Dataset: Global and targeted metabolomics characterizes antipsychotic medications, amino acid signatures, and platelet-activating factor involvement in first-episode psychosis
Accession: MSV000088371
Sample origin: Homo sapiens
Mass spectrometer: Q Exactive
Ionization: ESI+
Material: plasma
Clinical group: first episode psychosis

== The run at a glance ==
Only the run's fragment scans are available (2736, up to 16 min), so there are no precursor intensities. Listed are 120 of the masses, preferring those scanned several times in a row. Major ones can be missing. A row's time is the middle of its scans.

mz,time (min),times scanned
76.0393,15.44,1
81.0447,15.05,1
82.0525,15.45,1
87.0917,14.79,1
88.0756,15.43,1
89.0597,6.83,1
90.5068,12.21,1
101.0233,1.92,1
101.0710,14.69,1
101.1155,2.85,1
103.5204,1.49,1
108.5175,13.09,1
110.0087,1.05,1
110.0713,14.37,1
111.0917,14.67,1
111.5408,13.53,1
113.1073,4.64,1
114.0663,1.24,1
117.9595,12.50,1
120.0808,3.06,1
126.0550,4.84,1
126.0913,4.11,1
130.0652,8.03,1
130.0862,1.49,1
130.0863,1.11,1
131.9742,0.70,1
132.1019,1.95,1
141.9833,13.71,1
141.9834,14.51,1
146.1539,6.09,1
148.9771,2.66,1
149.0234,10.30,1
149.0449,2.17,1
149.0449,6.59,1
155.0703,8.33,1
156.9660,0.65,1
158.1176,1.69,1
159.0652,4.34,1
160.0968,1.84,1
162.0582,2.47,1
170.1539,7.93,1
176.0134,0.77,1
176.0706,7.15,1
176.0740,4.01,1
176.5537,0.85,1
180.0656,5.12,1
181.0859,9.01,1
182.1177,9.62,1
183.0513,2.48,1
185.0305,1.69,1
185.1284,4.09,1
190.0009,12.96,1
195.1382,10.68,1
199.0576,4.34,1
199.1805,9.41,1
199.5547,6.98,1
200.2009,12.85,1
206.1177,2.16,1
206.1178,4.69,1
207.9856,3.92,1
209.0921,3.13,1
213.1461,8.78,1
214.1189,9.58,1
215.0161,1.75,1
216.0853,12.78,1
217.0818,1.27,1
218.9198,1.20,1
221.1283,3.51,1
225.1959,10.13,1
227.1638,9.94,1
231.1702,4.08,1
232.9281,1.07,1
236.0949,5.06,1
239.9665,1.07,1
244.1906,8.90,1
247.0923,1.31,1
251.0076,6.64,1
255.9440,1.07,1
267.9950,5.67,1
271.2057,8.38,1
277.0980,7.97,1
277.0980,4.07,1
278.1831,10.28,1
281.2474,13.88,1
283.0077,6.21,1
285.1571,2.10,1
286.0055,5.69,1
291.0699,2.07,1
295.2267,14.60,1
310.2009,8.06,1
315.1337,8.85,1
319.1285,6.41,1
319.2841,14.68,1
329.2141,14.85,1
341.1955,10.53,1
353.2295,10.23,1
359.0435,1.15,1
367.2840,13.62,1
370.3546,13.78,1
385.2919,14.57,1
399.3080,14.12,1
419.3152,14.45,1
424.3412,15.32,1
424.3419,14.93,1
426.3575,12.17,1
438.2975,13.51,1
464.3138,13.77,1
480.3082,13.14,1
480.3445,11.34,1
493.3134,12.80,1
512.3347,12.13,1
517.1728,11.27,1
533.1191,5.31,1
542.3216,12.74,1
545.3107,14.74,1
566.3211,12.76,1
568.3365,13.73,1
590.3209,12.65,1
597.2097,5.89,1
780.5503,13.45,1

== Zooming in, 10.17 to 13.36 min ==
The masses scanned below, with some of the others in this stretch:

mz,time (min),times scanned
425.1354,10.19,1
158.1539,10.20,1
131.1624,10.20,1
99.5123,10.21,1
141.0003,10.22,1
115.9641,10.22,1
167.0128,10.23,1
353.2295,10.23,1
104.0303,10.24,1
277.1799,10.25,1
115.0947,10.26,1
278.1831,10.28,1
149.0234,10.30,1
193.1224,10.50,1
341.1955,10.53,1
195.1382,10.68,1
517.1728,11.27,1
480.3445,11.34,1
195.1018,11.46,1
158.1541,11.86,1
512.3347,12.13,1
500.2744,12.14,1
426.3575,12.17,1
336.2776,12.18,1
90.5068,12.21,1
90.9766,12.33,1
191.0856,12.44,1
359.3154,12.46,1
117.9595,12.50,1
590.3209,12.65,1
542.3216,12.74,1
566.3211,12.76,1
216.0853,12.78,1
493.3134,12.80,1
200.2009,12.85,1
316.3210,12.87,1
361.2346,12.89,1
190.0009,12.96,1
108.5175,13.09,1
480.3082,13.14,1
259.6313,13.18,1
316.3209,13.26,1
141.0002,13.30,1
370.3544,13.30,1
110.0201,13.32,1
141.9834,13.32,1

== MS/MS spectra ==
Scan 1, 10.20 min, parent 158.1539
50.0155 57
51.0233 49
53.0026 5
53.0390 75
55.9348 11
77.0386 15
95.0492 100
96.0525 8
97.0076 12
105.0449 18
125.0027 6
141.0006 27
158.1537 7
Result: Ion formula probably C9H20NO+. This spectrum alone may not be enough to confirm it.

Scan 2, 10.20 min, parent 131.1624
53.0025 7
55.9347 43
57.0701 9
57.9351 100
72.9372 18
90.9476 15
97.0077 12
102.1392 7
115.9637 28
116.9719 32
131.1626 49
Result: Reads as inorganic or metal-containing ion. Confidence 0.80.

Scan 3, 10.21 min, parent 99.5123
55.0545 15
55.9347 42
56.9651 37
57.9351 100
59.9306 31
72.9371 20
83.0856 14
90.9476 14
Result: Formula: undetermined. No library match.

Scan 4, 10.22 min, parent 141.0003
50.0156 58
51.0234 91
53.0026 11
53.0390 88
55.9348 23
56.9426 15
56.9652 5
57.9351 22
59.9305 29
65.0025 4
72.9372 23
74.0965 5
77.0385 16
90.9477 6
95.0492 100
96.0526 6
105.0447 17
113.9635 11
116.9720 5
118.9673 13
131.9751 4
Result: Composition C6H5O2S+; not identified further. Confidence 1.00. Likely class: Benzene and substituted derivatives.
Peak assignments:
m/z 50.0156 C4H2+•
m/z 51.0234 C4H3+ (C2H2O2S lost)
m/z 53.0026 C3HO+ (C3H4OS lost)
m/z 53.0390 C4H5+ (C2O2S lost)
m/z 65.0025 C4HO+ (C2H4OS lost)
m/z 77.0385 C6H5+ (O2S lost)

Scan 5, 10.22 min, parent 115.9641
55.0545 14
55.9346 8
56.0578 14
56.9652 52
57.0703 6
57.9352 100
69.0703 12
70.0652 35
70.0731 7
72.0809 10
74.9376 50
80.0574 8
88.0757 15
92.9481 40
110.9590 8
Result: Likely nickel adduct ion: NiC2H4NO+. Confidence 0.51.

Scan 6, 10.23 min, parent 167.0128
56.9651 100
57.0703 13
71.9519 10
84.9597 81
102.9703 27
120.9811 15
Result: Reads as inorganic or metal-containing ion. Confidence 0.80.

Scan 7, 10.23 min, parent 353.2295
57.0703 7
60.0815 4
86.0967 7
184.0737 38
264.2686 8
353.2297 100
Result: Low-mass fragments fit 86.0967 C5H12N+, 60.0815 C3H10N+, 57.0703 C4H9+. Formula: undetermined. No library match.

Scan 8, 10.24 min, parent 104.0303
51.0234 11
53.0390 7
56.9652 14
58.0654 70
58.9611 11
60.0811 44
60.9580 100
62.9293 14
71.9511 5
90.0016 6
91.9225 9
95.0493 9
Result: Formula: undetermined. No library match.

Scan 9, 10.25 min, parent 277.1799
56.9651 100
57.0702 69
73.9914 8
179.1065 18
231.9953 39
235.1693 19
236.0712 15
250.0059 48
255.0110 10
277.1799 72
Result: Ion C17H25O3+, likely [M+H]+ of C17H24O3; structure open. Much of the strong signal is not assigned to this ion.

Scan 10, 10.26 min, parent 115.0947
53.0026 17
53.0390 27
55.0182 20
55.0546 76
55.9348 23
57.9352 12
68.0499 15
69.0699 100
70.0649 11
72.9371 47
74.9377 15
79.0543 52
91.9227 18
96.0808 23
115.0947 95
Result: [M+H]+ of C6H11NO; best candidate, uncertain: Caprolactam, OC1=NCCCCC1. What was isolated is the M+1 isotope of that ion. Confidence 0.61.

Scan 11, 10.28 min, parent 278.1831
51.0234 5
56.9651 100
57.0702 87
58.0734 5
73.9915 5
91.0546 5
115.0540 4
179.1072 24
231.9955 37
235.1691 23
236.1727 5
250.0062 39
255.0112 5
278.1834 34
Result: Ion formula probably C17H25O3+. What was isolated is the M+1 isotope of that ion.

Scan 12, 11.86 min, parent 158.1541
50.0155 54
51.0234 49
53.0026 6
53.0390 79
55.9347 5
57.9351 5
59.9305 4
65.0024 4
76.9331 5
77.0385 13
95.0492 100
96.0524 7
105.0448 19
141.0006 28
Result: Ion formula probably C9H20NO+. This spectrum alone may not be enough to confirm it.

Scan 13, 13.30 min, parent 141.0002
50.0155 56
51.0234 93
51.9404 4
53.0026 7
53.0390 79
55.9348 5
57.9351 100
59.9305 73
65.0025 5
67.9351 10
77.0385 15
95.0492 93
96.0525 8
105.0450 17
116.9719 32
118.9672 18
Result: Composition C6H5O2S+; not identified further. Much of the strong signal is not assigned to this ion.

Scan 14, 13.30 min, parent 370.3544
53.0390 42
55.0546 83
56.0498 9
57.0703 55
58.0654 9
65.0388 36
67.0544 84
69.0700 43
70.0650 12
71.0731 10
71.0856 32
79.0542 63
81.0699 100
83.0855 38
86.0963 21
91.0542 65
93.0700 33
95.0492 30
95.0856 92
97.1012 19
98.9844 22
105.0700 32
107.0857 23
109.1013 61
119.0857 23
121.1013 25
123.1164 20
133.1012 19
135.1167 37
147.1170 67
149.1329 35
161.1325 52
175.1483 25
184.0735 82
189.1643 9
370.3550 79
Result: Low-mass fragments fit 161.1325 C12H17+, 149.1329 C11H17+, 147.1170 C11H15+, 135.1167 C10H15+, 133.1012 C10H13+, 123.1164 C9H15+, 121.1013 C9H13+, 119.0857 C9H11+, 109.1013 C8H13+, 107.0857 C8H11+, 105.0700 C8H9+, 97.1012 C7H13+, 95.0856 C7H11+, 95.0492 C6H7O+, 93.0700 C7H9+, 91.0542 C7H7+, 86.0963 C5H12N+, 83.0855 C6H11+, 81.0699 C6H9+, 79.0542 C6H7+, 71.0856 C5H11+, 70.0650 C4H8N+, 69.0700 C5H9+, 67.0544 C5H7+, 65.0388 C5H5+, 58.0654 C3H8N+, 57.0703 C4H9+, 56.0498 C3H6N+, 55.0546 C4H7+, 53.0390 C4H5+. Often a marker: 91.0542 (benzyl or tropylium); isomers are possible. Formula: undetermined. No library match.

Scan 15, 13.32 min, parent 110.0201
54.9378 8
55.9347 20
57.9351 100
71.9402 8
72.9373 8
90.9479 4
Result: Reads as inorganic or metal-containing ion. Confidence 0.80.

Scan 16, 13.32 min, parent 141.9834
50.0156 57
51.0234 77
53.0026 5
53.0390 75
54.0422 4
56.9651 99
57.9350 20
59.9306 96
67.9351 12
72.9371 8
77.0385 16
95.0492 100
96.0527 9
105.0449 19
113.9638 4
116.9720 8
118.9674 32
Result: Formula: undetermined. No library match.

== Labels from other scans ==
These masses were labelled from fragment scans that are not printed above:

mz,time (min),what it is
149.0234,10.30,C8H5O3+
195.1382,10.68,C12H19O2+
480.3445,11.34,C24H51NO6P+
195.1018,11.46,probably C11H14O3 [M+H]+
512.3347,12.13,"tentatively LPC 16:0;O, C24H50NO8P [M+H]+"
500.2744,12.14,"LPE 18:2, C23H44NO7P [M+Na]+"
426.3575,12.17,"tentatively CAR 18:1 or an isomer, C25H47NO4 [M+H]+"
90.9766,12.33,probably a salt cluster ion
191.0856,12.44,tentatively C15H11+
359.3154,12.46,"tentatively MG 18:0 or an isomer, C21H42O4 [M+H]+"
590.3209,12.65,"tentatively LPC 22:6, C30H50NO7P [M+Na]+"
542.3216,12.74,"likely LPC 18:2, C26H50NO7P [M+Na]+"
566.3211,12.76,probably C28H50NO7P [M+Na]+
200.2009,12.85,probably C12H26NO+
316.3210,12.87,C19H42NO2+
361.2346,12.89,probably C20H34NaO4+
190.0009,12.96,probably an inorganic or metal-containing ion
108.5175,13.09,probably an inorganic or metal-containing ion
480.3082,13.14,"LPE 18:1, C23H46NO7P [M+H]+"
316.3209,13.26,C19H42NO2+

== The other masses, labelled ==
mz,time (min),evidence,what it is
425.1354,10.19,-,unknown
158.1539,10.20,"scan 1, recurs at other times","tentatively C9H20NO+ (perhaps background, or a peak's tail)"
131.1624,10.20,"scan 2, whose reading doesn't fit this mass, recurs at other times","unknown (perhaps background, or a peak's tail)"
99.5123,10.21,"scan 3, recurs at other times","unknown (perhaps background, or a peak's tail)"
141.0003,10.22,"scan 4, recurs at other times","C6H5O2S+ (perhaps background, or a peak's tail)"
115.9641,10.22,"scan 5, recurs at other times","probably a nickel adduct ion (perhaps background, or a peak's tail)"
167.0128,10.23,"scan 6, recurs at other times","probably an inorganic or metal-containing ion (perhaps background, or a peak's tail)"
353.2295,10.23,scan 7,unknown
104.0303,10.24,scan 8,unknown
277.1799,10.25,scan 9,probably C17H24O3 [M+H]+ (the spectrum may be mixed)
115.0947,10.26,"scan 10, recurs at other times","perhaps an isotope peak of C6H12NO+ (perhaps background, or a peak's tail)"
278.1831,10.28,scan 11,perhaps an isotope peak of C17H25O3+
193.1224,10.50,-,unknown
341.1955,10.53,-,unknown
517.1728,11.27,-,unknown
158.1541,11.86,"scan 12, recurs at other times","tentatively C9H20NO+ (perhaps background, or a peak's tail)"
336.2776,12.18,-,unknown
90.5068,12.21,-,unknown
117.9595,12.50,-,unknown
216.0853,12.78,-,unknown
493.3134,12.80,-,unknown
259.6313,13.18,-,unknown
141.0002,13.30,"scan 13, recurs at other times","probably C6H5O2S+ (the spectrum may be mixed) (perhaps background, or a peak's tail)"
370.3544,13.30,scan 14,unknown
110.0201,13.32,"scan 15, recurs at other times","probably an inorganic or metal-containing ion (perhaps background, or a peak's tail)"
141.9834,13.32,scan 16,unknown